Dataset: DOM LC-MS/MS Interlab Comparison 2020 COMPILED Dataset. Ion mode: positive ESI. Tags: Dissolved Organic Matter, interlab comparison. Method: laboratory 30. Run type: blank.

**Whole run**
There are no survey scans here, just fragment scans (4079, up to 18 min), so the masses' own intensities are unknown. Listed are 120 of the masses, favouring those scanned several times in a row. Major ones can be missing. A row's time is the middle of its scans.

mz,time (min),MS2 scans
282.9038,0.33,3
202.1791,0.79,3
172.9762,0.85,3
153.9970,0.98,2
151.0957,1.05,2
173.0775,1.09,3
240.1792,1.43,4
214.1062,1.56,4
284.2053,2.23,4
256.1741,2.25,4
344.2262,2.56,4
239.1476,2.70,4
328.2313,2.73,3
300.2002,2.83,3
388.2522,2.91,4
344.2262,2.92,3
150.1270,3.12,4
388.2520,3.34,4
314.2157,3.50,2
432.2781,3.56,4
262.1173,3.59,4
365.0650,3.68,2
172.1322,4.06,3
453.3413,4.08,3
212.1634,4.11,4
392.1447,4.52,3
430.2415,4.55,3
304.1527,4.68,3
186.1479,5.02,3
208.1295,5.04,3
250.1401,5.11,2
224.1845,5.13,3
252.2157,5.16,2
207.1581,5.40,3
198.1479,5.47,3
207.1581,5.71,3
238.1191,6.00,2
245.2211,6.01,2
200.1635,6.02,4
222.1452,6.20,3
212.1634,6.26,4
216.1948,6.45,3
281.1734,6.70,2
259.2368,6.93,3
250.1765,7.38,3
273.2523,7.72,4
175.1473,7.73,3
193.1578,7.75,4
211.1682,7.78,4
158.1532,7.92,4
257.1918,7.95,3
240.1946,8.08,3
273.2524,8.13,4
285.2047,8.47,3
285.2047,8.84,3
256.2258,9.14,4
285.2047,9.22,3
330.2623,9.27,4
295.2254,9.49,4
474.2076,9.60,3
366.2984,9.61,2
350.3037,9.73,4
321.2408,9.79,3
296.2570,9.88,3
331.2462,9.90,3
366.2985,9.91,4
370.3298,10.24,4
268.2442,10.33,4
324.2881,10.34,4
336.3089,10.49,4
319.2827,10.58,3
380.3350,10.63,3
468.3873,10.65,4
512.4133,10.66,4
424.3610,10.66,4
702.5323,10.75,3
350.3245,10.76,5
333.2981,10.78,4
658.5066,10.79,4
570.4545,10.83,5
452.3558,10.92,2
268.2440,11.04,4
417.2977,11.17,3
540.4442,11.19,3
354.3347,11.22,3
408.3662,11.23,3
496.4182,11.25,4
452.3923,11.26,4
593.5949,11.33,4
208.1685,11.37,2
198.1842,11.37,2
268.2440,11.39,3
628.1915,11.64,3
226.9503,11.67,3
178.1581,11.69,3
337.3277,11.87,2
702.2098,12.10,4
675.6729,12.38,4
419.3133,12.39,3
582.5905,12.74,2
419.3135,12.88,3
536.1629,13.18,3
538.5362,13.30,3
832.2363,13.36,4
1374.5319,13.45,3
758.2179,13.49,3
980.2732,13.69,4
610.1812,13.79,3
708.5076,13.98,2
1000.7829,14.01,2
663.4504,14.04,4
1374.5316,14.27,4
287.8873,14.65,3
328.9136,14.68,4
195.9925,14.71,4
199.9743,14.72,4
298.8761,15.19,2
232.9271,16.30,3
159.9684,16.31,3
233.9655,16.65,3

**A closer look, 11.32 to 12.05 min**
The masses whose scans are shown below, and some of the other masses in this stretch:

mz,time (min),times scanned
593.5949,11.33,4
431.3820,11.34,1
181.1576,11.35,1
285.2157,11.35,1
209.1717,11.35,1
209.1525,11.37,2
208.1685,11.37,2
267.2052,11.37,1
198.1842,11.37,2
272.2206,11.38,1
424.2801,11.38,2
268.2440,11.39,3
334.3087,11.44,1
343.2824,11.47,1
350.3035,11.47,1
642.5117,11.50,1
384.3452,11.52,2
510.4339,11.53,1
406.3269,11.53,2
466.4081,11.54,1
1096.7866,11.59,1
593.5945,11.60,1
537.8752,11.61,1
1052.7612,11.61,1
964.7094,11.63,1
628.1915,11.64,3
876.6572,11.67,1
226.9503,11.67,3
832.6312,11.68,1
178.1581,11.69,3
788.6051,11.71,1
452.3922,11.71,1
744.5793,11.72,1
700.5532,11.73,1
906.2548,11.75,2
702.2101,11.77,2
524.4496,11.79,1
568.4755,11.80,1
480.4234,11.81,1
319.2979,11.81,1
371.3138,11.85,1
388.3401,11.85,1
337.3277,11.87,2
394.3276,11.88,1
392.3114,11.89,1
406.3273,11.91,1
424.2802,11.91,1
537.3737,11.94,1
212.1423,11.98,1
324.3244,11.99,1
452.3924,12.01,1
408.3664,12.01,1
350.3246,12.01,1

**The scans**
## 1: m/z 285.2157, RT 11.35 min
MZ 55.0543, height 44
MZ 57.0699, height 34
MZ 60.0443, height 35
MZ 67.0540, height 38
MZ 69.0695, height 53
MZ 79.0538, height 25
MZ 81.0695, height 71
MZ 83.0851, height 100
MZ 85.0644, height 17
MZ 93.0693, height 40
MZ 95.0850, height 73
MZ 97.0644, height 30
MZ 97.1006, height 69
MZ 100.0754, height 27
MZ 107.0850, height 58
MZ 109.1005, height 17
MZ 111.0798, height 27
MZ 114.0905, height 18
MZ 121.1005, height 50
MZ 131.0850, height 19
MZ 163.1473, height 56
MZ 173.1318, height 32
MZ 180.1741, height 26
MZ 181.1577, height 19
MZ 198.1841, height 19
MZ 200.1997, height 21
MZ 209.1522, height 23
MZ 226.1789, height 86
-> Tentative composition C15H29N2O3+. This ion alone may not settle the call. Confidence 0.85.
Peak formulas, by exact mass:
  226.1789 C13H24NO2+ loss of C2H5NO
  209.1522 C13H21O2+ loss of C2H8N2O
  200.1997 C12H26NO+ loss of C3H3NO2
  198.1841 C12H24NO+ loss of C3H5NO2
  181.1577 C12H21O+
  180.1741 C12H22N+
  173.1318 C13H17+
  163.1473 C12H19+
  131.0850 C10H11+
  121.1005 C9H13+
  114.0905 C6H12NO+
  111.0798 C7H11O+
  109.1005 C8H13+
  107.0850 C8H11+
  100.0754 C5H10NO+
  97.1006 C7H13+
  97.0644 C6H9O+
  95.0850 C7H11+
  93.0693 C7H9+
  85.0644 C5H9O+
  83.0851 C6H11+
  81.0695 C6H9+
  79.0538 C6H7+
  69.0695 C5H9+
  67.0540 C5H7+
  60.0443 C2H6NO+
  57.0699 C4H9+
  55.0543 C4H7+

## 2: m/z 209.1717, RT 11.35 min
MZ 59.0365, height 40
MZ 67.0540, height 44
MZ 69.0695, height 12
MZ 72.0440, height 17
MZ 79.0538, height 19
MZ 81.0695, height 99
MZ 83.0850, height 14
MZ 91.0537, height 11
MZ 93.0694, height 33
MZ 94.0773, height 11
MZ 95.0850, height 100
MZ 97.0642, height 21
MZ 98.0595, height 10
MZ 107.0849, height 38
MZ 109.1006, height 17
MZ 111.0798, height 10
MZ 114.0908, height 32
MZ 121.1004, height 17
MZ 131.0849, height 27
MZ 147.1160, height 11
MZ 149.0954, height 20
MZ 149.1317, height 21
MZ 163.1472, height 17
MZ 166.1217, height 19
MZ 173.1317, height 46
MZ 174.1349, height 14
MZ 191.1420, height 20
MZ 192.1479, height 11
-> The ion is C13H22NO+. The selected precursor is its M+1 isotope peak. Confidence 0.95.

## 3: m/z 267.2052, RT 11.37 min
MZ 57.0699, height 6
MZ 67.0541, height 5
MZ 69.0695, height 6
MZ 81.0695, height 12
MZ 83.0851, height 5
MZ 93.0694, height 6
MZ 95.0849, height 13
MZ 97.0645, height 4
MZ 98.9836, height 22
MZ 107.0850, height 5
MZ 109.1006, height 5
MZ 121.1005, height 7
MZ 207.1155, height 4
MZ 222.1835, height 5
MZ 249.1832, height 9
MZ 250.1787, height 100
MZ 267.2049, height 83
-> Tentative composition C15H27N2O2+. Confidence 0.86.
Peak formulas, by exact mass:
  267.2049 precursor
  250.1787 C15H24NO2+ loss of NH3
  222.1835 C14H24NO+ loss of CH3NO
  121.1005 C9H13+
  109.1006 C8H13+
  107.0850 C8H11+
  97.0645 C6H9O+
  95.0849 C7H11+
  93.0694 C7H9+
  83.0851 C6H11+
  81.0695 C6H9+
  69.0695 C5H9+
  67.0541 C5H7+
  57.0699 C4H9+

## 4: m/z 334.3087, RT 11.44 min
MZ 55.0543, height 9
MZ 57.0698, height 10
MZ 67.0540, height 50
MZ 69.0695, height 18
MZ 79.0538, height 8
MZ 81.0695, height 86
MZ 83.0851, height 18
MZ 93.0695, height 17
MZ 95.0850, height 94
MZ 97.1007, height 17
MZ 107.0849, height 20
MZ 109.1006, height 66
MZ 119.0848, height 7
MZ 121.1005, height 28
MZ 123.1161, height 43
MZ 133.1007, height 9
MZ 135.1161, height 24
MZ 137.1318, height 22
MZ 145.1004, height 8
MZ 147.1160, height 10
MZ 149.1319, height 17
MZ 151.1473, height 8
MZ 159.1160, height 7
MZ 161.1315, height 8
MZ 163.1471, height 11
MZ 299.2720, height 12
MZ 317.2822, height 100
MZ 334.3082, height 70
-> The ion is C22H40NO+. Confidence 1.00.
Peak formulas, by exact mass:
  334.3082 precursor
  317.2822 C22H37O+ loss of NH3
  299.2720 C22H35+ loss of H2O + NH3
  163.1471 C12H19+
  161.1315 C12H17+
  159.1160 C12H15+
  151.1473 C11H19+
  149.1319 C11H17+
  147.1160 C11H15+
  145.1004 C11H13+
  137.1318 C10H17+
  135.1161 C10H15+
  133.1007 C10H13+
  123.1161 C9H15+
  121.1005 C9H13+
  119.0848 C9H11+
  109.1006 C8H13+
  107.0849 C8H11+
  97.1007 C7H13+
  95.0850 C7H11+
  93.0695 C7H9+
  83.0851 C6H11+
  81.0695 C6H9+
  79.0538 C6H7+
  69.0695 C5H9+
  67.0540 C5H7+
  57.0698 C4H9+
  55.0543 C4H7+

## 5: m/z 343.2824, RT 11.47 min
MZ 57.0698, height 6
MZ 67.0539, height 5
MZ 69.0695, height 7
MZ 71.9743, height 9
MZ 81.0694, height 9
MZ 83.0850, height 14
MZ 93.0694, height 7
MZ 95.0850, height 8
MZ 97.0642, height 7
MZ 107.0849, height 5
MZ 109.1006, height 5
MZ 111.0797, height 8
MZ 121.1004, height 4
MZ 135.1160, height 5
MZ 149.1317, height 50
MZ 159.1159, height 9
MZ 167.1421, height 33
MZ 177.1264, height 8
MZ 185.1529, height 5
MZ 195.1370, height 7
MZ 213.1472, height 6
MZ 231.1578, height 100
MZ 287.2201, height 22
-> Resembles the [M+H]+ spectrum of Dibutyl sebacate (CCCCOC(=O)CCCCCCCCC(=O)OCCCC, m/z 315.2530); the precursor differs by +C2H4. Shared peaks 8, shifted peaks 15. Formula C20H38O4, [M+H]+. The link is tentative.
Peak formulas, by exact mass:
  287.2201 C16H31O4+ loss of C4H8
  231.1578 C12H23O4+
  213.1472 C12H21O3+
  185.1529 C11H21O2+
  177.1264 C12H17O+
  167.1421 C11H19O+
  159.1159 C12H15+
  149.1317 C11H17+
  135.1160 C10H15+
  121.1004 C9H13+
  111.0797 C7H11O+
  109.1006 C8H13+
  107.0849 C8H11+
  97.0642 C6H9O+
  95.0850 C7H11+
  93.0694 C7H9+
  83.0850 C6H11+
  81.0694 C6H9+
  69.0695 C5H9+
  67.0539 C5H7+
  57.0698 C4H9+

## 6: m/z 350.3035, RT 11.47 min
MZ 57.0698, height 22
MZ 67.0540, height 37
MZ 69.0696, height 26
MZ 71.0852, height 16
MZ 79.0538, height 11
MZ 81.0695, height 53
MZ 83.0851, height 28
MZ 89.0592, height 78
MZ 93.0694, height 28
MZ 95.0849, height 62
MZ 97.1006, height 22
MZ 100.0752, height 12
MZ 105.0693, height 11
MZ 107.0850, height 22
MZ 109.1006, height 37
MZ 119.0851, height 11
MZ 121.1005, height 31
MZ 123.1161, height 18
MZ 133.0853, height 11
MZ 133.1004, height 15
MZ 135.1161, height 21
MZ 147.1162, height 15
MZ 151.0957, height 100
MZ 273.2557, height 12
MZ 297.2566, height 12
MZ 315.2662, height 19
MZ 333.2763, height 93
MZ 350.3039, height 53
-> The ion is C22H40NO2+. Confidence 0.99.
Peak formulas, by exact mass:
  350.3039 precursor
  333.2763 C22H37O2+ loss of NH3
  315.2662 C22H35O+ loss of H2O + NH3
  297.2566 C22H33+ loss of 2 H2O + NH3
  273.2557 C20H33+ loss of C2H7NO2
  147.1162 C11H15+
  135.1161 C10H15+
  133.1004 C10H13+
  123.1161 C9H15+
  121.1005 C9H13+
  119.0851 C9H11+
  109.1006 C8H13+
  107.0850 C8H11+
  105.0693 C8H9+
  97.1006 C7H13+
  95.0849 C7H11+
  93.0694 C7H9+
  83.0851 C6H11+
  81.0695 C6H9+
  79.0538 C6H7+
  71.0852 C5H11+
  69.0696 C5H9+
  67.0540 C5H7+
  57.0698 C4H9+

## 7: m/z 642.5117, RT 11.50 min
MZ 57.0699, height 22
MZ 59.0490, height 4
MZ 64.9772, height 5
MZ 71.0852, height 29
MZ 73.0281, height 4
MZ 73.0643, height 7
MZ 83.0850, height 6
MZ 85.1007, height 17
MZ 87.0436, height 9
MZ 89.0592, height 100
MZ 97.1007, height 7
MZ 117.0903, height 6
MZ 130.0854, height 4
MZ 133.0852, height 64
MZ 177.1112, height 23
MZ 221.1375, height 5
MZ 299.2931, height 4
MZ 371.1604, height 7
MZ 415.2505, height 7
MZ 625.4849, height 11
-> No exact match. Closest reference: Polidocanol, CCCCCCCCCCCCOCCOCCOCCOCCOCCOCCOCCOCCOCCO ([M+NH4]+ 600.4681), shifted by +42.0470 (+C3H6). 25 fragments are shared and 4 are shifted. So [M+NH4]+ of C33H68O10. Probably C3H6 more (longer chain); the site is not known. The link is tentative.
Peak formulas, by exact mass:
  625.4849 C33H69O10+ loss of NH3
  415.2505 C18H39O10+
  299.2931 C19H39O2+
  221.1375 C10H21O5+
  177.1112 C8H17O4+
  133.0852 C6H13O3+
  117.0903 C6H13O2+
  97.1007 C7H13+
  89.0592 C4H9O2+
  87.0436 C4H7O2+
  85.1007 C6H13+
  83.0850 C6H11+
  73.0643 C4H9O+
  71.0852 C5H11+
  57.0699 C4H9+

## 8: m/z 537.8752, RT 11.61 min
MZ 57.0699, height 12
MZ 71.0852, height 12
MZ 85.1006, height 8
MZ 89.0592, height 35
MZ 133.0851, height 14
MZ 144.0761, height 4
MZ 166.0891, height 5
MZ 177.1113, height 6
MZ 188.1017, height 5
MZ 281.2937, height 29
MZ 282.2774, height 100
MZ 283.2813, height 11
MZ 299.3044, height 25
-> By mass alone: 133.0851 C6H13O3+, 89.0592 C4H9O2+, 85.1006 C6H13+, 71.0852 C5H11+, 57.0699 C4H9+. Often a marker: 89.0592 (polyethylene glycol unit); isomers are possible.

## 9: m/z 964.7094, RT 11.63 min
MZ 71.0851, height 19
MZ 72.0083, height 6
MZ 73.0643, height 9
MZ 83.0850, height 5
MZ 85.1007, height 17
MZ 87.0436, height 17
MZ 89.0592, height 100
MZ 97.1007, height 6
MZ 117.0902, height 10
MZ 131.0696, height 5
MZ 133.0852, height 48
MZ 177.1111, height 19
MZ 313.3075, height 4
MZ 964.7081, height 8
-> Likely formula C48H98O17 ([M+NH4]+, ion C48H102NO17+). Confidence 0.97.
Peak formulas, by exact mass:
  964.7081 precursor
  313.3075 C20H41O2+
  177.1111 C8H17O4+
  133.0852 C6H13O3+
  131.0696 C6H11O3+
  117.0902 C6H13O2+
  97.1007 C7H13+
  89.0592 C4H9O2+
  87.0436 C4H7O2+
  85.1007 C6H13+
  83.0850 C6H11+
  73.0643 C4H9O+
  71.0851 C5H11+

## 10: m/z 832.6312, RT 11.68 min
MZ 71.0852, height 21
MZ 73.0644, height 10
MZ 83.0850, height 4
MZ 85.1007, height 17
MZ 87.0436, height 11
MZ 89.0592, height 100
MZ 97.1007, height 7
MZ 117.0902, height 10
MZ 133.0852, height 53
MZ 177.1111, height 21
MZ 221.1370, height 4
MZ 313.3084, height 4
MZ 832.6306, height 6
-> Likely formula C42H86O14 ([M+NH4]+, ion C42H90NO14+). Confidence 0.95.
Peak formulas, by exact mass:
  832.6306 precursor
  313.3084 C20H41O2+
  221.1370 C10H21O5+
  177.1111 C8H17O4+
  133.0852 C6H13O3+
  117.0902 C6H13O2+
  97.1007 C7H13+
  89.0592 C4H9O2+
  87.0436 C4H7O2+
  85.1007 C6H13+
  83.0850 C6H11+
  73.0644 C4H9O+
  71.0852 C5H11+

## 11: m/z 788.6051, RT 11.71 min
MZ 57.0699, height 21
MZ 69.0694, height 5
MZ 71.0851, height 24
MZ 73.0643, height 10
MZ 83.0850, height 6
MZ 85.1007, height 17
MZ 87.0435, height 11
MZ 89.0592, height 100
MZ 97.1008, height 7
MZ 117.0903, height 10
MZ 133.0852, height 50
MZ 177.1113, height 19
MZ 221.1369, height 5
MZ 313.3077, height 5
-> Likely formula C40H82O13 ([M+NH4]+, ion C40H86NO13+). Confidence 0.98.
Peak formulas, by exact mass:
  313.3077 C20H41O2+
  221.1369 C10H21O5+
  177.1113 C8H17O4+
  133.0852 C6H13O3+
  117.0903 C6H13O2+
  97.1008 C7H13+
  89.0592 C4H9O2+
  87.0435 C4H7O2+
  85.1007 C6H13+
  83.0850 C6H11+
  73.0643 C4H9O+
  71.0851 C5H11+
  69.0694 C5H9+
  57.0699 C4H9+

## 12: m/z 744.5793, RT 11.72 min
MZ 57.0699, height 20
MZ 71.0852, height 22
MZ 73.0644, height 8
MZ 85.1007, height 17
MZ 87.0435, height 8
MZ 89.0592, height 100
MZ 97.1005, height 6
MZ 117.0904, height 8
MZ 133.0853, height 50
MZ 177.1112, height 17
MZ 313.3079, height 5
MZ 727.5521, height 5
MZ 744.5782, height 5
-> Likely formula C38H78O12 ([M+NH4]+, ion C38H82NO12+). Confidence 0.99.
Structure candidates for C38H78O12 [M+NH4]+, most likely first:
  CCCCCCCCCCCCCCCCOCCOCCOCCOCCOCCOCCOCCOCCOCCOCCOCCO, p=0.44
  something else, p=0.56
Peak formulas, by exact mass:
  744.5782 precursor
  727.5521 C38H79O12+ loss of NH3
  313.3079 C20H41O2+
  177.1112 C8H17O4+
  133.0853 C6H13O3+
  117.0904 C6H13O2+
  97.1005 C7H13+
  89.0592 C4H9O2+
  87.0435 C4H7O2+
  85.1007 C6H13+
  73.0644 C4H9O+
  71.0852 C5H11+
  57.0699 C4H9+

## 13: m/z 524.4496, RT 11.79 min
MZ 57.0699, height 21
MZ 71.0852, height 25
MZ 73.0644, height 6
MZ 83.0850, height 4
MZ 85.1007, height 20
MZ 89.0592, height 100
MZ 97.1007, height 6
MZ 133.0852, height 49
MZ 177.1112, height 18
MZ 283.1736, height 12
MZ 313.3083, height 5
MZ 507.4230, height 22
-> Likely formula C28H58O7 ([M+NH4]+, ion C28H62NO7+). Confidence 0.99.
Peak formulas, by exact mass:
  507.4230 C28H59O7+ loss of NH3
  283.1736 C12H27O7+
  97.1007 C7H13+
  85.1007 C6H13+
  83.0850 C6H11+
  73.0644 C4H9O+
  71.0852 C5H11+
  57.0699 C4H9+

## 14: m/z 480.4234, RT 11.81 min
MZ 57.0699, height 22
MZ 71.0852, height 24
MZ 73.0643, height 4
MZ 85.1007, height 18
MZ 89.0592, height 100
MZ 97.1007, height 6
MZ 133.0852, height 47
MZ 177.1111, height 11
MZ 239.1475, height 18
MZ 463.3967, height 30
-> Likely formula C26H54O6 ([M+NH4]+, ion C26H58NO6+). Confidence 0.99. Class: Organooxygen compounds.
Structure candidates for C26H54O6 [M+NH4]+, most likely first:
  2-[2-[2-[2-(2-hexadecoxyethoxy)ethoxy]ethoxy]ethoxy]ethanol, CCCCCCCCCCCCCCCCOCCOCCOCCOCCOCCO, p=0.48
  something else, p=0.52
Peak formulas, by exact mass:
  463.3967 C26H55O6+ loss of NH3
  239.1475 C10H23O6+
  97.1007 C7H13+
  85.1007 C6H13+
  73.0643 C4H9O+
  71.0852 C5H11+
  57.0699 C4H9+

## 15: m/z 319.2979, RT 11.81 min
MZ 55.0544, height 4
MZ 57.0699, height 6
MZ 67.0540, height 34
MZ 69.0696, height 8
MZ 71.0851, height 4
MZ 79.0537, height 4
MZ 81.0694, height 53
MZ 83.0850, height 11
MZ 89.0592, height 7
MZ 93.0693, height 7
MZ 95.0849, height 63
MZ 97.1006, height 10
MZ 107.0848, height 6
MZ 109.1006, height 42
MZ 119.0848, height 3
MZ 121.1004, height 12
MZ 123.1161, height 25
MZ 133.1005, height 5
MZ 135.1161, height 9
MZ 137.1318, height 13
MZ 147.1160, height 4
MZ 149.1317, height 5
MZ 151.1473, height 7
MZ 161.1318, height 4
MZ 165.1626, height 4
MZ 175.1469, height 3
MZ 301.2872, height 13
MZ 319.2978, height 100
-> The ion is C22H39O+. Confidence 1.00.
Peak formulas, by exact mass:
  319.2978 precursor
  301.2872 C22H37+ loss of H2O
  175.1469 C13H19+
  165.1626 C12H21+
  161.1318 C12H17+
  151.1473 C11H19+
  149.1317 C11H17+
  147.1160 C11H15+
  137.1318 C10H17+
  135.1161 C10H15+
  133.1005 C10H13+
  123.1161 C9H15+
  121.1004 C9H13+
  119.0848 C9H11+
  109.1006 C8H13+
  107.0848 C8H11+
  97.1006 C7H13+
  95.0849 C7H11+
  93.0693 C7H9+
  83.0850 C6H11+
  81.0694 C6H9+
  79.0537 C6H7+
  71.0851 C5H11+
  69.0696 C5H9+
  67.0540 C5H7+
  57.0699 C4H9+
  55.0544 C4H7+

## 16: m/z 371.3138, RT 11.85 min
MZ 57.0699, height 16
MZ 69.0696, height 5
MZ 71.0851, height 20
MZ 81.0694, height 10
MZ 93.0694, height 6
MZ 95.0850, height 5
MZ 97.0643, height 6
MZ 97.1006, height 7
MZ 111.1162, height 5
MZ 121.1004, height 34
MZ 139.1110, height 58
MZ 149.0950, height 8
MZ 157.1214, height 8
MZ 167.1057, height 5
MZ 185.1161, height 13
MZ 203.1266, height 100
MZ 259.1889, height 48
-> The ion is C22H43O4+. Confidence 1.00. Class: Fatty Acyls.
Peak formulas, by exact mass:
  259.1889 C14H27O4+
  203.1266 C10H19O4+
  185.1161 C10H17O3+
  167.1057 C10H15O2+
  157.1214 C9H17O2+
  149.0950 C10H13O+
  139.1110 C9H15O+
  121.1004 C9H13+
  111.1162 C8H15+
  97.1006 C7H13+
  97.0643 C6H9O+
  95.0850 C7H11+
  93.0694 C7H9+
  81.0694 C6H9+
  71.0851 C5H11+
  69.0696 C5H9+
  57.0699 C4H9+

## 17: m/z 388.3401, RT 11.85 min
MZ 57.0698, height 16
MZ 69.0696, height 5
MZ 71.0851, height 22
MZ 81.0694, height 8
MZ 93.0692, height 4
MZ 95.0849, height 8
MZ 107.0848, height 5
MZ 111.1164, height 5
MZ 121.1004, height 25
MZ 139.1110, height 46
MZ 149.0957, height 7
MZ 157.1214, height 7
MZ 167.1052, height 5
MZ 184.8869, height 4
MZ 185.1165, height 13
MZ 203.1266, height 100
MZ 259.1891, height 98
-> Likely formula C22H42O4 ([M+NH4]+, ion C22H46NO4+). Confidence 0.99.
Structure candidates for C22H42O4 [M+NH4]+, most likely first:
  1-O-butyl 10-O-octyl decanedioate, CCCCCCCCOC(=O)CCCCCCCCC(=O)OCCCC, p=0.07
  1-O-butyl 10-O-(2-ethylhexyl) decanedioate, CCCCOC(=O)CCCCCCCCC(=O)OCC(CC)CCCC, p=0.07
  something else, p=0.86
Peak formulas, by exact mass:
  259.1891 C14H27O4+
  203.1266 C10H19O4+
  185.1165 C10H17O3+
  167.1052 C10H15O2+
  157.1214 C9H17O2+
  149.0957 C10H13O+
  139.1110 C9H15O+
  121.1004 C9H13+
  111.1164 C8H15+
  107.0848 C8H11+
  95.0849 C7H11+
  93.0692 C7H9+
  81.0694 C6H9+
  71.0851 C5H11+
  69.0696 C5H9+
  57.0698 C4H9+

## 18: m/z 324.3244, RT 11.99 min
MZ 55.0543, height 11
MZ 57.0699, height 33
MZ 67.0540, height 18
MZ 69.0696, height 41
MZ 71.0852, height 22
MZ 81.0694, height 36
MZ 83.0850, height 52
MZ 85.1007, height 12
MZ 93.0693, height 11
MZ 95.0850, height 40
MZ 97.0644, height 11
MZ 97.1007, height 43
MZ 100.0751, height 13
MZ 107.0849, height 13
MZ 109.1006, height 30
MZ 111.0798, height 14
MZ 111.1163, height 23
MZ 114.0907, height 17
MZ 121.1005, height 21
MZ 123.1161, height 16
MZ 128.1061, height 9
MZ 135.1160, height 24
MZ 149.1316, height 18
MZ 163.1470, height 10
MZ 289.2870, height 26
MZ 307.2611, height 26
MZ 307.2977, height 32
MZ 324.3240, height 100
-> Probably FA 21:1 amide, C21H41NO, as [M+H]+. Confidence 0.75.
Peak formulas, by exact mass:
  324.3240 precursor
  307.2977 C21H39O+ loss of NH3
  289.2870 C21H37+ loss of H2O + NH3
  163.1470 C12H19+
  149.1316 C11H17+
  135.1160 C10H15+
  128.1061 C7H14NO+
  123.1161 C9H15+
  121.1005 C9H13+
  114.0907 C6H12NO+
  111.1163 C8H15+
  111.0798 C7H11O+
  109.1006 C8H13+
  107.0849 C8H11+
  100.0751 C5H10NO+
  97.1007 C7H13+
  97.0644 C6H9O+
  95.0850 C7H11+
  93.0693 C7H9+
  85.1007 C6H13+
  83.0850 C6H11+
  81.0694 C6H9+
  71.0852 C5H11+
  69.0696 C5H9+
  67.0540 C5H7+
  57.0699 C4H9+
  55.0543 C4H7+

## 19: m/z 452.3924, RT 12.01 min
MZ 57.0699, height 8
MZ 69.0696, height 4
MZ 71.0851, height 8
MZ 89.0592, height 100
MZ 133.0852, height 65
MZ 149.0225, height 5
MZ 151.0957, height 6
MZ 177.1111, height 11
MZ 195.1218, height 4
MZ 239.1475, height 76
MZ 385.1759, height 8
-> Likely CCCCCCCCCCCCCCOCCOCCOCCOCCOCCO or a close isomer (C24H50O6, [M+NH4]+). Confidence 0.74.
Peak formulas, by exact mass:
  239.1475 C10H23O6+
  195.1218 C8H19O5+
  151.0957 C6H15O4+
  71.0851 C5H11+
  69.0696 C5H9+
  57.0699 C4H9+

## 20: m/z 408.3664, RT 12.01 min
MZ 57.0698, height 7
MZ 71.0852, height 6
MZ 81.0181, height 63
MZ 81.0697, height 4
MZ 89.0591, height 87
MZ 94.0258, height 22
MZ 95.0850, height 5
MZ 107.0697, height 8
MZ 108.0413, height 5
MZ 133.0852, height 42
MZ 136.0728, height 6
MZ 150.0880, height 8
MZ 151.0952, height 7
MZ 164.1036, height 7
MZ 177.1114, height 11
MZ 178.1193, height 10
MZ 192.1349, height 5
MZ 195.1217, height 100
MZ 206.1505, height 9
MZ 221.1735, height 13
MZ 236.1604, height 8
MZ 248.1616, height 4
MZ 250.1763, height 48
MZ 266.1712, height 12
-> [M+NH4]+ of C22H46O5; a weak lead is 2-[2-[2-(2-tetradecoxyethoxy)ethoxy]ethoxy]ethanol, CCCCCCCCCCCCCCOCCOCCOCCOCCO or something close to it. Confidence 0.50.
Structure candidates for C22H46O5 [M+NH4]+, most likely first:
  2-[2-[2-(2-tetradecoxyethoxy)ethoxy]ethoxy]ethanol, CCCCCCCCCCCCCCOCCOCCOCCOCCO, p=0.24
  something else, p=0.76
Peak formulas, by exact mass:
  221.1735 C11H25O4+
  195.1217 C8H19O5+
  151.0952 C6H15O4+
  107.0697 C4H11O3+
  95.0850 C7H11+
  81.0697 C6H9+
  71.0852 C5H11+
  57.0698 C4H9+

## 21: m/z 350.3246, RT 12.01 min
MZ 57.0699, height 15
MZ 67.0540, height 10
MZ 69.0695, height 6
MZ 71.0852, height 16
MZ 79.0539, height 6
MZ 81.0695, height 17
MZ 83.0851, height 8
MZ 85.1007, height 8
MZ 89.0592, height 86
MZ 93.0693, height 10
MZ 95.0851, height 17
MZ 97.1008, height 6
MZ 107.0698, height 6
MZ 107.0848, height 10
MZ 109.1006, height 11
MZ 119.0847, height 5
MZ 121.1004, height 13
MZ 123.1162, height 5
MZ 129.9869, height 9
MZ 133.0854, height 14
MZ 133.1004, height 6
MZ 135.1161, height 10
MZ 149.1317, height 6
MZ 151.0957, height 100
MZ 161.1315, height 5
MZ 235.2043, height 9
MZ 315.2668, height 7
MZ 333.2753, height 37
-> Tentative composition C19H44NO4+. This spectrum alone may not be enough to confirm it. Confidence 0.73.
Structure candidates for C19H40O4 [M+NH4]+, most likely first:
  2-[2-(2-tridecoxyethoxy)ethoxy]ethanol, CCCCCCCCCCCCCOCCOCCOCCO, p=0.24
  2-[2-(2-tridecan-2-yloxyethoxy)ethoxy]ethanol, CCCCCCCCCCCC(C)OCCOCCOCCO, p=0.03
  2-[2-[2-(11-methyldodecoxy)ethoxy]ethoxy]ethanol, CC(C)CCCCCCCCCCOCCOCCOCCO, p=0.03
  something else, p=0.70
Peak formulas, by exact mass:
  161.1315 C12H17+
  151.0957 C6H15O4+
  149.1317 C11H17+
  135.1161 C10H15+
  133.1004 C10H13+
  123.1162 C9H15+
  121.1004 C9H13+
  119.0847 C9H11+
  109.1006 C8H13+
  107.0848 C8H11+
  107.0698 C4H11O3+
  97.1008 C7H13+
  95.0851 C7H11+
  93.0693 C7H9+
  85.1007 C6H13+
  83.0851 C6H11+
  81.0695 C6H9+
  79.0539 C6H7+
  71.0852 C5H11+
  69.0695 C5H9+
  67.0540 C5H7+
  57.0699 C4H9+

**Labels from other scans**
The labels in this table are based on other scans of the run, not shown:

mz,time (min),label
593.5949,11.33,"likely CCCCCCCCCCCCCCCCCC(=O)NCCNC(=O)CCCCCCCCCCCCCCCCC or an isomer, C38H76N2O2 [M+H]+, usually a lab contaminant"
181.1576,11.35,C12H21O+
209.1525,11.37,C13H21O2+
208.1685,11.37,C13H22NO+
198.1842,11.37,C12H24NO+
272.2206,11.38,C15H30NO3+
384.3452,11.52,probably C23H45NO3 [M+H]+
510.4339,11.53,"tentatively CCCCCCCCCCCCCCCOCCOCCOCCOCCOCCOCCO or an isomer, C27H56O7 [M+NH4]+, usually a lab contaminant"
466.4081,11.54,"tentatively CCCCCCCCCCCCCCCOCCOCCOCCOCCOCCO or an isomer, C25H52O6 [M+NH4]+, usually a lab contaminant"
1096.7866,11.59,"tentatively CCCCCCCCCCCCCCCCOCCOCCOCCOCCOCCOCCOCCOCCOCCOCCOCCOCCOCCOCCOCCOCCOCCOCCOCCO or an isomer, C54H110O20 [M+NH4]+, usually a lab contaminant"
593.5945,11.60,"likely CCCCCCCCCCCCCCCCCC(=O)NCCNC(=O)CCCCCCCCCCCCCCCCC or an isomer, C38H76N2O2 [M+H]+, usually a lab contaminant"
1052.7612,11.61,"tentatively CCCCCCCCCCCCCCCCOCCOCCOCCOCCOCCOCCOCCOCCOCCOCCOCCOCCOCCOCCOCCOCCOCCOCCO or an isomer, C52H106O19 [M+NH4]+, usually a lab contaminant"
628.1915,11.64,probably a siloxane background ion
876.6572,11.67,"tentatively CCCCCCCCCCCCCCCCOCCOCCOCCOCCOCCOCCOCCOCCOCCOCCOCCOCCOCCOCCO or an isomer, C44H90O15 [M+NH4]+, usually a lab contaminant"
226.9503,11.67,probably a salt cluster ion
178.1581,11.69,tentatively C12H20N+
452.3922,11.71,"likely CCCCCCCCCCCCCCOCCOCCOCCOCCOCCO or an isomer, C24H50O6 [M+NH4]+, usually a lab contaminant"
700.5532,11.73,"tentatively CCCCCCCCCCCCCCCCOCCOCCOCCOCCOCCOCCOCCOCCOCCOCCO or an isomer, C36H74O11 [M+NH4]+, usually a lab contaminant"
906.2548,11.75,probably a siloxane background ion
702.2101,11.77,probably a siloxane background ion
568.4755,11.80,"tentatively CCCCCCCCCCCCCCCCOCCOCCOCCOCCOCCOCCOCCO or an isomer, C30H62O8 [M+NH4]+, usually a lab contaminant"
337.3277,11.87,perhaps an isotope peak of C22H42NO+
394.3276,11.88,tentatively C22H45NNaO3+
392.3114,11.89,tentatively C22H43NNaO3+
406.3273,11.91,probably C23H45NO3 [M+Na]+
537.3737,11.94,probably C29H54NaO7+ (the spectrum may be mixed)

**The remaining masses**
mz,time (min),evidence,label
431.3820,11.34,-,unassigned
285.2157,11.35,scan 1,tentatively C15H29N2O3+
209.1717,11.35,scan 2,perhaps an isotope peak of C13H22NO+
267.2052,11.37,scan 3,tentatively C15H27N2O2+
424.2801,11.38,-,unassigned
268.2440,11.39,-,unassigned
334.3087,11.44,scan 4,C22H40NO+
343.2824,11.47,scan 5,probably C20H38O4 [M+H]+
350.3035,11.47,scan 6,C22H40NO2+
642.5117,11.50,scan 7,"probably C33H68O10 [M+NH4]+, in a PEG-type series, so probably a contaminant"
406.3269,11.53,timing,probably [M+Na]+ of the molecule that gives 384.3452 (C23H45NO3)
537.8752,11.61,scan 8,unassigned
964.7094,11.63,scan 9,"probably C48H98O17 [M+NH4]+, in a PEG-type series, so probably a contaminant"
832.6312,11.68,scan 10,"probably C42H86O14 [M+NH4]+, in a PEG-type series, so probably a contaminant"
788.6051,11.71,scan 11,"probably C40H82O13 [M+NH4]+, in a PEG-type series, so probably a contaminant"
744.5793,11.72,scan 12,"probably C38H78O12 [M+NH4]+, in a PEG-type series, so probably a contaminant"
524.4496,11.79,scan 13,"probably C28H58O7 [M+NH4]+, in a PEG-type series, so probably a contaminant"
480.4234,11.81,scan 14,"probably C26H54O6 [M+NH4]+, in a PEG-type series, so probably a contaminant"
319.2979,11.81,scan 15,C22H39O+
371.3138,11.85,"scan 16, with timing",probably [M+H]+ of the molecule that gives 388.3401 (C22H42O4)
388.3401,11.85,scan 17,probably C22H42O4 [M+NH4]+
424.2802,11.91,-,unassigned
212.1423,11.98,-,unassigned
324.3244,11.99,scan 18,"likely FA 21:1 amide, C21H41NO [M+H]+"
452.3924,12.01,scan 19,"likely CCCCCCCCCCCCCCOCCOCCOCCOCCOCCO or an isomer, C24H50O6 [M+NH4]+, usually a lab contaminant"
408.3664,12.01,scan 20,"tentatively 2-[2-[2-(2-tetradecoxyethoxy)ethoxy]ethoxy]ethanol or an isomer, C22H46O5 [M+NH4]+, usually a lab contaminant"
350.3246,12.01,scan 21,tentatively C19H44NO4+

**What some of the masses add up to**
- At 11.52 min, 2 masses probably come from one molecule, C23H45NO3: 384.3452 [M+H]+ and 406.3269 [M+Na]+.
- At 11.85 min, 2 masses probably come from one molecule, C22H42O4: 388.3401 [M+NH4]+ and 371.3138 [M+H]+.